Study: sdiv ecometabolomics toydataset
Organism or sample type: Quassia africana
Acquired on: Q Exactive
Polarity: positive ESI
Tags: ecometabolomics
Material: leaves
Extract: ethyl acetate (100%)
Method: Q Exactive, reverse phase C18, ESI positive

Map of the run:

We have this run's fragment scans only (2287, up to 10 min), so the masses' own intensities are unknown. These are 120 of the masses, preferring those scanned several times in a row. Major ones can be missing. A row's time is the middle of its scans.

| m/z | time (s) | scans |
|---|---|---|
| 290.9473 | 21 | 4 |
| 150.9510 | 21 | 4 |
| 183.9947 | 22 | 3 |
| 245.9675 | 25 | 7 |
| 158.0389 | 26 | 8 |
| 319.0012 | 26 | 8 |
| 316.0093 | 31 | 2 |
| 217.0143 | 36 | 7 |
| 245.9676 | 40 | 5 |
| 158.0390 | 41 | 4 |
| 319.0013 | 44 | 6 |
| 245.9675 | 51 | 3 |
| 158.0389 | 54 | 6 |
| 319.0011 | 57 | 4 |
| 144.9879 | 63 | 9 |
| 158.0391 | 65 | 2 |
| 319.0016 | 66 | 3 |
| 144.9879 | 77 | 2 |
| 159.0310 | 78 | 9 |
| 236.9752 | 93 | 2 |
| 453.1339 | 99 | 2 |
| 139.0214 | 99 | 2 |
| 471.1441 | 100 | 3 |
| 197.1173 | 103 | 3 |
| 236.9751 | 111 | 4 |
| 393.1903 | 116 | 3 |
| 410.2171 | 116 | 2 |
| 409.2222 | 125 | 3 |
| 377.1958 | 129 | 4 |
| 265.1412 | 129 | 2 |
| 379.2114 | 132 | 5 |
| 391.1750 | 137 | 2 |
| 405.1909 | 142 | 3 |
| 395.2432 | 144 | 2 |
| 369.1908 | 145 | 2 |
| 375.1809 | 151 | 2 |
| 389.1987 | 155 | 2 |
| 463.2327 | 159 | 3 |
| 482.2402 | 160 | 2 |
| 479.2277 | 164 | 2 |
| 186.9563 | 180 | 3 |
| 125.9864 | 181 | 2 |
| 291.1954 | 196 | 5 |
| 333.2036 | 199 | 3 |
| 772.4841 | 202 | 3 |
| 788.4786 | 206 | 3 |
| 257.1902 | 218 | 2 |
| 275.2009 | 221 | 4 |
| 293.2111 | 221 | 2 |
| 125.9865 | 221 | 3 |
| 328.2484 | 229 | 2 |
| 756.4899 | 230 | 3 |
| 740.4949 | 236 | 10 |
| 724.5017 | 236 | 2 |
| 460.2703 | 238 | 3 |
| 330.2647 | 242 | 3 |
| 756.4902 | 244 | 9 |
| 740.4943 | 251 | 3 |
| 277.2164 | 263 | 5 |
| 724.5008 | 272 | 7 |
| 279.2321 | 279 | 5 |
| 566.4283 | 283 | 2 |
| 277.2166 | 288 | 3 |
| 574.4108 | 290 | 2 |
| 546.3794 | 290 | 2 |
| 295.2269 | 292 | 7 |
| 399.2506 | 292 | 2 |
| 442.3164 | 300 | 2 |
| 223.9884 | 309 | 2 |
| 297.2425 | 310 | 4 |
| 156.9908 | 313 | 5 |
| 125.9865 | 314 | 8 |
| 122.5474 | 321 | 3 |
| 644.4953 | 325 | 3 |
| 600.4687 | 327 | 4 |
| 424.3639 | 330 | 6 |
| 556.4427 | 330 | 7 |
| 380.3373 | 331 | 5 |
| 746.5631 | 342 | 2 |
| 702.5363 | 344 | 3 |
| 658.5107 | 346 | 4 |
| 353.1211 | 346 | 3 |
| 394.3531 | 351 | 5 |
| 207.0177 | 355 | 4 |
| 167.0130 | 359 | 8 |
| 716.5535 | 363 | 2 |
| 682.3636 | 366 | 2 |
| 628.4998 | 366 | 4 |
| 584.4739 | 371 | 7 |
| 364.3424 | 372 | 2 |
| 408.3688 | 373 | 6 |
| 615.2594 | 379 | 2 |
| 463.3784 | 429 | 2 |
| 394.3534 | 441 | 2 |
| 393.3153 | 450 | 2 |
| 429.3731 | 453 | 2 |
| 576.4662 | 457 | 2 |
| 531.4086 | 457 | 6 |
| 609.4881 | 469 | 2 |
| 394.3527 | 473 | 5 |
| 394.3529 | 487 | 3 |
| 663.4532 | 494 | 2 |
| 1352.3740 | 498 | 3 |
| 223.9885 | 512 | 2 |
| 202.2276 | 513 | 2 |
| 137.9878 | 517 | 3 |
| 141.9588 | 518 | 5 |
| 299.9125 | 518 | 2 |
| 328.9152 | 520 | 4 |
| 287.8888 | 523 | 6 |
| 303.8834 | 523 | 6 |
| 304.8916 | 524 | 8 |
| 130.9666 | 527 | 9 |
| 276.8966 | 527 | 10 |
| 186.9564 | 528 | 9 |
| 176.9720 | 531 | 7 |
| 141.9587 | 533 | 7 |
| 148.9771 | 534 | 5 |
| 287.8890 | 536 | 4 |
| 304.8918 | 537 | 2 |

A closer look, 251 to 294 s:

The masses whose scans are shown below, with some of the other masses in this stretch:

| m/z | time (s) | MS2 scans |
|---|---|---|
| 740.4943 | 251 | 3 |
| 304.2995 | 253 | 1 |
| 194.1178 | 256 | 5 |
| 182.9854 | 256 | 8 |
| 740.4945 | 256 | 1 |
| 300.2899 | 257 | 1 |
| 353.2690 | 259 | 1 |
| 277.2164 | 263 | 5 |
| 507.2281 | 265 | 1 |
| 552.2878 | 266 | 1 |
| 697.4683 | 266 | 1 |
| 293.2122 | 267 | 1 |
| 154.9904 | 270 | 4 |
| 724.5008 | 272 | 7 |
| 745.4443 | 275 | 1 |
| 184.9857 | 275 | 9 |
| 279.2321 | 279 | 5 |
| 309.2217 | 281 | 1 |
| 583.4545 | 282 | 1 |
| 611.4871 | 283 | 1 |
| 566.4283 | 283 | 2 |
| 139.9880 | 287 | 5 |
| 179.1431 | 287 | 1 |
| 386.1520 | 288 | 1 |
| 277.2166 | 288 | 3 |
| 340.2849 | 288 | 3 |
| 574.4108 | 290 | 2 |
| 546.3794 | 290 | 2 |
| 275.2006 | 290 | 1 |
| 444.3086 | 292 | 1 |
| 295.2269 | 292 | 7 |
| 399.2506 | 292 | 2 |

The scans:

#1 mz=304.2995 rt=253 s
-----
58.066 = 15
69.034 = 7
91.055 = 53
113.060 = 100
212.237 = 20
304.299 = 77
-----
The ion is C21H38N+.

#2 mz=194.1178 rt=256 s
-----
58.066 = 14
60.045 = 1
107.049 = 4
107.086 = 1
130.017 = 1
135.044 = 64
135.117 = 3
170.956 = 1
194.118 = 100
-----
Ion C11H16NO2+, likely [M]+ of C11H16NO2; structure open.
Candidates for C11H16NO2 [M]+, with the chance of each: 0.57 (4-carboxyphenyl)methyl-trimethylazanium, C[N+](C)(C)Cc1ccc(C(=O)O)cc1; 0.06 (3-carboxyphenyl)methyl-trimethylazanium, C[N+](C)(C)Cc1cccc(C(=O)O)c1; 0.37 other
Peak assignments: 58.066 C3H8N+; 107.049 C7H7O+ (C4H9NO lost); 135.044 C8H7O2+ (C3H9N lost); 135.117 C10H15+ (CHNO2 lost); 194.118 precursor

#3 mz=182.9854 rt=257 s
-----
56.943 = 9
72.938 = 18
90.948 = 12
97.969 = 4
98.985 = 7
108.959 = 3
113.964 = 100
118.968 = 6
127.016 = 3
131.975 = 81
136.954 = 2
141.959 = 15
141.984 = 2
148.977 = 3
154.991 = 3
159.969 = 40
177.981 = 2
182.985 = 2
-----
Reads as inorganic or metal-containing ion.

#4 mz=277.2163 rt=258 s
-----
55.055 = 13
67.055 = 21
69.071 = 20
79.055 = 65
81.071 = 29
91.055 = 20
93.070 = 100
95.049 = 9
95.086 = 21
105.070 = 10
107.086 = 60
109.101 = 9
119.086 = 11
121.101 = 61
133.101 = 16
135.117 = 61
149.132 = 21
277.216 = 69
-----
The ion is C18H29O2+. Likely class: Fatty Acyls.
Peak assignments: 55.055 C4H7+; 67.055 C5H7+; 69.071 C5H9+; 79.055 C6H7+; 81.071 C6H9+; 91.055 C7H7+; 93.070 C7H9+; 95.049 C6H7O+; 95.086 C7H11+; 105.070 C8H9+; 107.086 C8H11+; 109.101 C8H13+; 119.086 C9H11+; 121.101 C9H13+; 133.101 C10H13+; 135.117 C10H15+; 149.132 C11H17+; 277.216 precursor

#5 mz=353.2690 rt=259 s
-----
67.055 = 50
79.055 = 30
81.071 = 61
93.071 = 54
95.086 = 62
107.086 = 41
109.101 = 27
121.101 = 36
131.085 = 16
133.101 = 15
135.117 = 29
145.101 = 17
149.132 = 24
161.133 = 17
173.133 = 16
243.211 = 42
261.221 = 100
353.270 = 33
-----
A weak lead: MG 18:3, C21H36O4, [M+H]+.
Peak assignments: 67.055 C5H7+; 79.055 C6H7+; 81.071 C6H9+; 93.071 C7H9+; 95.086 C7H11+; 107.086 C8H11+; 109.101 C8H13+; 121.101 C9H13+; 131.085 C10H11+; 133.101 C10H13+; 135.117 C10H15+; 145.101 C11H13+; 149.132 C11H17+; 161.133 C12H17+; 173.133 C13H17+; 243.211 C18H27+; 261.221 C18H29O+ (C3H8O3 lost); 353.270 precursor

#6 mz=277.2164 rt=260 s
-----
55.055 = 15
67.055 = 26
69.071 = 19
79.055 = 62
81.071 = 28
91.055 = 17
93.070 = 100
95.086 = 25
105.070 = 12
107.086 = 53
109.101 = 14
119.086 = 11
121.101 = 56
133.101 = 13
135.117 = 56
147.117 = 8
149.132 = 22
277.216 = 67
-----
The ion is C18H29O2+. Likely class: Fatty Acyls.
Peak assignments: 55.055 C4H7+; 67.055 C5H7+; 69.071 C5H9+; 79.055 C6H7+; 81.071 C6H9+; 91.055 C7H7+; 93.070 C7H9+; 95.086 C7H11+; 105.070 C8H9+; 107.086 C8H11+; 109.101 C8H13+; 119.086 C9H11+; 121.101 C9H13+; 133.101 C10H13+; 135.117 C10H15+; 147.117 C11H15+; 149.132 C11H17+; 277.216 precursor

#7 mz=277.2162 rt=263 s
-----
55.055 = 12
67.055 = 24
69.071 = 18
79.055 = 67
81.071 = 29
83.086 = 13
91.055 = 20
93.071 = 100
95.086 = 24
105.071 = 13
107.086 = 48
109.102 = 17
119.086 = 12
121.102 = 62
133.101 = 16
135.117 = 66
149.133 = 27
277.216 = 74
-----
The ion is C18H29O2+.
Peak assignments: 55.055 C4H7+; 67.055 C5H7+; 69.071 C5H9+; 79.055 C6H7+; 81.071 C6H9+; 83.086 C6H11+; 91.055 C7H7+; 93.071 C7H9+; 95.086 C7H11+; 105.071 C8H9+; 107.086 C8H11+; 109.102 C8H13+; 119.086 C9H11+; 121.102 C9H13+; 133.101 C10H13+; 135.117 C10H15+; 149.133 C11H17+; 277.216 precursor

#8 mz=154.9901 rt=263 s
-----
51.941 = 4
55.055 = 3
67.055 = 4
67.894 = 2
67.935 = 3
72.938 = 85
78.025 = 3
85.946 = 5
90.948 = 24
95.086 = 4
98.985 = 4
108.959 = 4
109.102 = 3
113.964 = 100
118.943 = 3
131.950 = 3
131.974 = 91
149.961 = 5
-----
Reads as inorganic or metal-containing ion.

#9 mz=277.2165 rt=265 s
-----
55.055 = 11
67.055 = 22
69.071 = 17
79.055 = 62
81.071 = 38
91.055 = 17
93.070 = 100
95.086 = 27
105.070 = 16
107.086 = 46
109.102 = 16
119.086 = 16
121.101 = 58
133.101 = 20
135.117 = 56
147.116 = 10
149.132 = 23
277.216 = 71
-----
The ion is C18H29O2+.
Peak assignments: 55.055 C4H7+; 67.055 C5H7+; 69.071 C5H9+; 79.055 C6H7+; 81.071 C6H9+; 91.055 C7H7+; 93.070 C7H9+; 95.086 C7H11+; 105.070 C8H9+; 107.086 C8H11+; 109.102 C8H13+; 119.086 C9H11+; 121.101 C9H13+; 133.101 C10H13+; 135.117 C10H15+; 147.116 C11H15+; 149.132 C11H17+; 277.216 precursor

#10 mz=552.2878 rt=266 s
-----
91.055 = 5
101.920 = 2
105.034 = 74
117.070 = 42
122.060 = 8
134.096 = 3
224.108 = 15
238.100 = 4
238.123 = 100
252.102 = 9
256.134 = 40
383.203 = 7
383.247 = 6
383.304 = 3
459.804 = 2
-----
Ion C34H38N3O4+, likely [M+NH4]+ of C34H34N2O4; structure open.
Candidates for C34H34N2O4 [M+NH4]+, with the chance of each: 0.14 O=C(NC(COC(=O)C(CCCc1ccccc1)NC(=O)c1ccccc1)Cc1ccccc1)c1ccccc1 (in silico); 0.86 other
Peak assignments: 91.055 C7H7+; 105.034 C7H5O+; 117.070 C9H9+; 122.060 C7H8NO+; 224.108 C15H14NO+; 238.123 C16H16NO+; 252.102 C16H14NO2+; 256.134 C16H18NO2+; 383.203 C27H27O2+

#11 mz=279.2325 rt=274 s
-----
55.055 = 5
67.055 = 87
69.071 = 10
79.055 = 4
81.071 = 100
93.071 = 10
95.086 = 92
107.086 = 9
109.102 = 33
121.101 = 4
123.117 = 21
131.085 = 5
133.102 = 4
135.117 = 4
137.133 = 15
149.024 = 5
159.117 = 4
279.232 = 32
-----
The ion is C18H31O2+. Likely class: Fatty Acyls.
Peak assignments: 55.055 C4H7+; 67.055 C5H7+; 69.071 C5H9+; 79.055 C6H7+; 81.071 C6H9+; 93.071 C7H9+; 95.086 C7H11+; 107.086 C8H11+; 109.102 C8H13+; 123.117 C9H15+; 131.085 C10H11+; 133.102 C10H13+; 137.133 C10H17+; 279.232 precursor

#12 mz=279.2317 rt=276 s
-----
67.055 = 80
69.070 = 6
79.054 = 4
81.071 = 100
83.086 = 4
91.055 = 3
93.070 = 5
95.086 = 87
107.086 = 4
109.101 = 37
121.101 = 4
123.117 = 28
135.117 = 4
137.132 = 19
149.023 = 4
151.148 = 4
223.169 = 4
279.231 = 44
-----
The ion is C18H31O2+. Likely class: Fatty Acyls.
Peak assignments: 67.055 C5H7+; 69.070 C5H9+; 81.071 C6H9+; 93.070 C7H9+; 95.086 C7H11+; 109.101 C8H13+; 123.117 C9H15+; 135.117 C10H15+; 137.132 C10H17+; 279.231 precursor

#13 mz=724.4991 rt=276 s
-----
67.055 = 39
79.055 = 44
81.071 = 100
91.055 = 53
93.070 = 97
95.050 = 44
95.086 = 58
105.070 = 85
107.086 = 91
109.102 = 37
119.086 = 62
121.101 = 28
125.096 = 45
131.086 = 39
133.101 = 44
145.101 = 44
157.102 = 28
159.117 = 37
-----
Ion C40H70NO10+, likely [M+NH4]+ of C40H66O10; structure open.
Peak assignments: 67.055 C5H7+; 79.055 C6H7+; 81.071 C6H9+; 91.055 C7H7+; 93.070 C7H9+; 95.050 C6H7O+; 95.086 C7H11+; 105.070 C8H9+; 107.086 C8H11+; 109.102 C8H13+; 119.086 C9H11+; 121.101 C9H13+; 125.096 C8H13O+; 131.086 C10H11+; 133.101 C10H13+; 145.101 C11H13+; 157.102 C12H13+; 159.117 C12H15+

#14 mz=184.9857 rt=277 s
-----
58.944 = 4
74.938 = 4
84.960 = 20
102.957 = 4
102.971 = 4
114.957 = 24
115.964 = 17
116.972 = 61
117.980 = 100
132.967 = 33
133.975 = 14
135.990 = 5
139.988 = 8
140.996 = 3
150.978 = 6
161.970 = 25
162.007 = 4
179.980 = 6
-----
Reads as inorganic or metal-containing ion.

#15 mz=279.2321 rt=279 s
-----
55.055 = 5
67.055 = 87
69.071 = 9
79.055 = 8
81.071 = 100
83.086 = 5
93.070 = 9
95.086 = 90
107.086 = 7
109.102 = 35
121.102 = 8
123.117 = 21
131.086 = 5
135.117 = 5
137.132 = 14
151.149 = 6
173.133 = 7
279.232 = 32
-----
The ion is C18H31O2+. Likely class: Fatty Acyls.
Peak assignments: 55.055 C4H7+; 67.055 C5H7+; 69.071 C5H9+; 79.055 C6H7+; 81.071 C6H9+; 83.086 C6H11+; 93.070 C7H9+; 95.086 C7H11+; 107.086 C8H11+; 109.102 C8H13+; 121.102 C9H13+; 123.117 C9H15+; 131.086 C10H11+; 135.117 C10H15+; 137.132 C10H17+; 151.149 C11H19+; 279.232 precursor

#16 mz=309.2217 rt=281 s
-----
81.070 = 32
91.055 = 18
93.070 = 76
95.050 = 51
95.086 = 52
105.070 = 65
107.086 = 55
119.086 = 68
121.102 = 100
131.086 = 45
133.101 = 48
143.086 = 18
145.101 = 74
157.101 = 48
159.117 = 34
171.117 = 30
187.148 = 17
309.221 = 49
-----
The ion is C22H29O+.
Candidates, with the chance of each: 0.19 CC(C=CC=C(C)C=CC1C(C)=CC(O)CC1(C)C)=CC=CC=O as [M+H-H2O]+; 0.11 CC(C=CC=C(C)C=CC=CC1=C(C)C=CCC1(C)C)=CC=O as [M+H]+; 0.04 2,6,11,15-tetramethyloctadeca-2,4,6,8,10,12,14,16-octaenal, CC=CC(C)=CC=CC(C)=CC=CC=C(C)C=CC=C(C)C=O as [M+H]+; 0.66 other
Peak assignments: 81.070 C6H9+; 91.055 C7H7+; 93.070 C7H9+; 95.050 C6H7O+; 95.086 C7H11+; 105.070 C8H9+; 107.086 C8H11+; 119.086 C9H11+; 121.102 C9H13+; 131.086 C10H11+; 133.101 C10H13+; 143.086 C11H11+; 145.101 C11H13+; 157.101 C12H13+; 159.117 C12H15+; 171.117 C13H15+; 187.148 C14H19+; 309.221 precursor

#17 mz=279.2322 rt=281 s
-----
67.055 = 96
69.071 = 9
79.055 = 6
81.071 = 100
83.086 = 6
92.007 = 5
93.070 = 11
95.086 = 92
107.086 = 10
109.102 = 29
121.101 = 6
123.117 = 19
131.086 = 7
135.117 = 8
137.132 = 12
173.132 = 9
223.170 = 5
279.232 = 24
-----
The ion is C18H31O2+. Likely class: Fatty Acyls.
Peak assignments: 67.055 C5H7+; 69.071 C5H9+; 79.055 C6H7+; 81.071 C6H9+; 83.086 C6H11+; 93.070 C7H9+; 95.086 C7H11+; 107.086 C8H11+; 109.102 C8H13+; 121.101 C9H13+; 123.117 C9H15+; 131.086 C10H11+; 135.117 C10H15+; 137.132 C10H17+; 223.170 C14H23O2+ (C4H8 lost); 279.232 precursor

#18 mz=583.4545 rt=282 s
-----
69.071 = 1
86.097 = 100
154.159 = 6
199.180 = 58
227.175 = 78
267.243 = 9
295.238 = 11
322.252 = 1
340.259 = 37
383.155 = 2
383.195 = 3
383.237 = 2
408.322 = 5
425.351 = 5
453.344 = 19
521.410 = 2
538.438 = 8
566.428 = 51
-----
Ion formula probably C30H59N6O5+.
Candidates for C30H55N5O5 [M+NH4]+, with the chance of each: 0.15 Viscumamide, CCC(C)C1NC(=O)C(CC(C)C)NC(=O)C(C(C)CC)NC(=O)C(CC(C)C)NC(=O)C(CC(C)C)NC1=O; 0.05 CC(C)CC1NC(=O)C(CC(C)C)NC(=O)C(CC(C)C)NC(=O)C(CC(C)C)NC(=O)C(CC(C)C)NC1=O; 0.80 other
Peak assignments: 86.097 C5H12N+; 154.159 C10H20N+; 199.180 C11H23N2O+; 227.175 C12H23N2O2+; 267.243 C16H31N2O+; 425.351 C23H45N4O3+; 453.344 C24H45N4O4+; 566.428 C30H56N5O5+ (NH3 lost)

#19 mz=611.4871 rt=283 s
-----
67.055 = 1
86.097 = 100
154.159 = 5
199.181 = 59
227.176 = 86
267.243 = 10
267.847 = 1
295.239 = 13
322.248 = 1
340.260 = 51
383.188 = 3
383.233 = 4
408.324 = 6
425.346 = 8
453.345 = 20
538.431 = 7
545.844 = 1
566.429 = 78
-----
Unassigned.

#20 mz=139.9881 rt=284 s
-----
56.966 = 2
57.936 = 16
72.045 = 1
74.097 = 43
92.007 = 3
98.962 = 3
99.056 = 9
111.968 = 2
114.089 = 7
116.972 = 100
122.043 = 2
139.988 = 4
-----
Reads as inorganic or metal-containing ion. A better scan would help confirm this.

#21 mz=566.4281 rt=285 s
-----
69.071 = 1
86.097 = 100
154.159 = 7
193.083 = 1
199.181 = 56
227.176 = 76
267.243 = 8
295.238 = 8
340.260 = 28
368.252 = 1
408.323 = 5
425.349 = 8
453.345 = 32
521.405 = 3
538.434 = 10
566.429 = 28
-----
Ion C30H56N5O5+, likely [M+H]+ of C30H55N5O5; structure open. Likely class: Carboxylic acids and derivatives.
Candidates for C30H55N5O5 [M+H]+, with the chance of each: 0.19 CC(C)CC1NC(=O)C(CC(C)C)NC(=O)C(CC(C)C)NC(=O)C(CC(C)C)NC(=O)C(CC(C)C)NC1=O; 0.13 Viscumamide, CCC(C)C1NC(=O)C(CC(C)C)NC(=O)C(C(C)CC)NC(=O)C(CC(C)C)NC(=O)C(CC(C)C)NC1=O; 0.07 Clavatustide C, CCC(C)C1NC(=O)C(CC(C)C)NC(=O)C(CC(C)C)NC(=O)C(CC(C)C)NC(=O)C(C(C)CC)NC1=O; 0.07 Cyclo-(L-Ile-Leu-Leu-Leu-Leu), CCC(C)C1NC(=O)C(CC(C)C)NC(=O)C(CC(C)C)NC(=O)C(CC(C)C)NC(=O)C(CC(C)C)NC1=O; 0.54 other
Peak assignments: 86.097 C5H12N+; 154.159 C10H20N+; 199.181 C11H23N2O+; 227.176 C12H23N2O2+; 267.243 C16H31N2O+; 295.238 C17H31N2O2+; 340.260 C18H34N3O3+; 408.323 C23H42N3O3+; 425.349 C23H45N4O3+; 453.345 C24H45N4O4+; 538.434 C29H56N5O4+ (CO lost); 566.429 precursor

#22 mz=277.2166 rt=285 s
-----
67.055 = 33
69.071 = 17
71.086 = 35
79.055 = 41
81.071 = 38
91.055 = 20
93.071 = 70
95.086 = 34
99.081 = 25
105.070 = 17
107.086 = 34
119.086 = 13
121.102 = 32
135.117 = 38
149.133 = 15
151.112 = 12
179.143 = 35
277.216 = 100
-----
The ion is C18H29O2+.
Peak assignments: 67.055 C5H7+; 69.071 C5H9+; 71.086 C5H11+; 79.055 C6H7+; 81.071 C6H9+; 91.055 C7H7+; 93.071 C7H9+; 95.086 C7H11+; 99.081 C6H11O+; 105.070 C8H9+; 107.086 C8H11+; 119.086 C9H11+; 121.102 C9H13+; 135.117 C10H15+; 149.133 C11H17+; 151.112 C10H15O+; 179.143 C12H19O+ (C6H10O lost); 277.216 precursor

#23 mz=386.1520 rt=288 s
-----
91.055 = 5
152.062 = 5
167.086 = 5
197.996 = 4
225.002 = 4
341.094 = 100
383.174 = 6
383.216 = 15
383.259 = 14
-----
Ranked ion formulas (unconfirmed): C21H25NO4P+ 0.74. Assuming C21H25NO4P+: fragment formulas: 341.094 C19H18O4P+, 197.996 C7H5NO4P+, 167.086 C13H11+, 91.055 C7H7+.

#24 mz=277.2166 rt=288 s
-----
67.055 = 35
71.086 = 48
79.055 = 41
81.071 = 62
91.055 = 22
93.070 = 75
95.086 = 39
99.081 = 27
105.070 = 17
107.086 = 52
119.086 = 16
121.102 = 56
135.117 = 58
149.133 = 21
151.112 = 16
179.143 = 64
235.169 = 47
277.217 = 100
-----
The ion is C18H29O2+.
Peak assignments: 67.055 C5H7+; 71.086 C5H11+; 79.055 C6H7+; 81.071 C6H9+; 91.055 C7H7+; 93.070 C7H9+; 95.086 C7H11+; 99.081 C6H11O+; 105.070 C8H9+; 107.086 C8H11+; 119.086 C9H11+; 121.102 C9H13+; 135.117 C10H15+; 149.133 C11H17+; 151.112 C10H15O+; 179.143 C12H19O+ (C6H10O lost); 235.169 C15H23O2+ (C3H6 lost); 277.217 precursor

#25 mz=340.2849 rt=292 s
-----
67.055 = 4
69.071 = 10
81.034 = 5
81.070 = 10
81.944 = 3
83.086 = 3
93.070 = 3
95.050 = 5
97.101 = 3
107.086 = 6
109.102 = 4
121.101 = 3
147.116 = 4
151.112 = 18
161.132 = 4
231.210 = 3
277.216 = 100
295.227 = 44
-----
The ion is C20H38NO3+.
Candidates for C20H34O3 [M+NH4]+, with the chance of each: 0.38 11-(5-pentylfuran-2-yl)undecanoic acid, CCCCCc1ccc(CCCCCCCCCCC(=O)O)o1; 0.05 CCCc1oc(CCCCCCCCCCC(=O)O)c(C)c1C; 0.04 ethyl 9-(5-pentylfuran-2-yl)nonanoate, CCCCCc1ccc(CCCCCCCCC(=O)OCC)o1; 0.53 other
Peak assignments: 69.071 C5H9+; 81.034 C5H5O+; 81.070 C6H9+; 95.050 C6H7O+; 107.086 C8H11+; 151.112 C10H15O+; 277.216 C18H29O2+

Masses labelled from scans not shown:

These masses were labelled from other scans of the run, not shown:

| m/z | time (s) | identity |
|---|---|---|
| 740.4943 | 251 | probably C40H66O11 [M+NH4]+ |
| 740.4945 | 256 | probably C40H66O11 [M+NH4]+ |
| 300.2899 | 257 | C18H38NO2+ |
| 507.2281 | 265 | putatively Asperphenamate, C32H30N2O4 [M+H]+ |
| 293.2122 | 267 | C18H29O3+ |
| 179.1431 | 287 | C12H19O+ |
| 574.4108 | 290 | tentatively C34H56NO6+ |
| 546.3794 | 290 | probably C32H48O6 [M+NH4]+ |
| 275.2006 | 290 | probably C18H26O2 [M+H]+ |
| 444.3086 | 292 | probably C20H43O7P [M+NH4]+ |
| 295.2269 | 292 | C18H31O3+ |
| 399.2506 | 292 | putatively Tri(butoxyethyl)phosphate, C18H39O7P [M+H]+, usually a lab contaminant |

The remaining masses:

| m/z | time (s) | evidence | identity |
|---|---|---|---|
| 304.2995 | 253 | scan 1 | probably C21H38N+ |
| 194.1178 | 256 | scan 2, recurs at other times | probably C11H16NO2 [M]+ (perhaps background, or a peak's tail) |
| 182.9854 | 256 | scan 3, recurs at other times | probably an inorganic or metal-containing ion (perhaps background, or a peak's tail) |
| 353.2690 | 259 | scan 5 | tentatively MG 18:3, C21H36O4 [M+H]+ |
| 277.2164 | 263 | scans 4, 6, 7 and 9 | C18H29O2+ |
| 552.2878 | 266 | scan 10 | probably C34H34N2O4 [M+NH4]+ |
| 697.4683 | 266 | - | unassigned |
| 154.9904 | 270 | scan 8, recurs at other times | probably an inorganic or metal-containing ion (perhaps background, or a peak's tail) |
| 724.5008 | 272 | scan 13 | probably C40H66O10 [M+NH4]+ |
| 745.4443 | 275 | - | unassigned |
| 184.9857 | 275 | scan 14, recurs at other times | probably an inorganic or metal-containing ion (perhaps background, or a peak's tail) |
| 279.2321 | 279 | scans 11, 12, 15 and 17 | C18H31O2+ |
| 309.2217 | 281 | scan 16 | C22H29O+ |
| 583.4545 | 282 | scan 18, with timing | probably [M+NH4]+ of the molecule that gives 566.4283 (C30H55N5O5) |
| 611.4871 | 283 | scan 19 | unassigned |
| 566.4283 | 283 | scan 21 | probably C30H55N5O5 [M+H]+ |
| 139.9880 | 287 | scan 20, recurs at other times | probably an inorganic or metal-containing ion (perhaps background, or a peak's tail) |
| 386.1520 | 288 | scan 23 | unassigned |
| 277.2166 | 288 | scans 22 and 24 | C18H29O2+ |
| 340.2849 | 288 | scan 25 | C20H38NO3+ |

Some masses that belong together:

- At 283 s, 2 masses probably come from one molecule, C30H55N5O5: 566.4283 [M+H]+ and 583.4545 [M+NH4]+.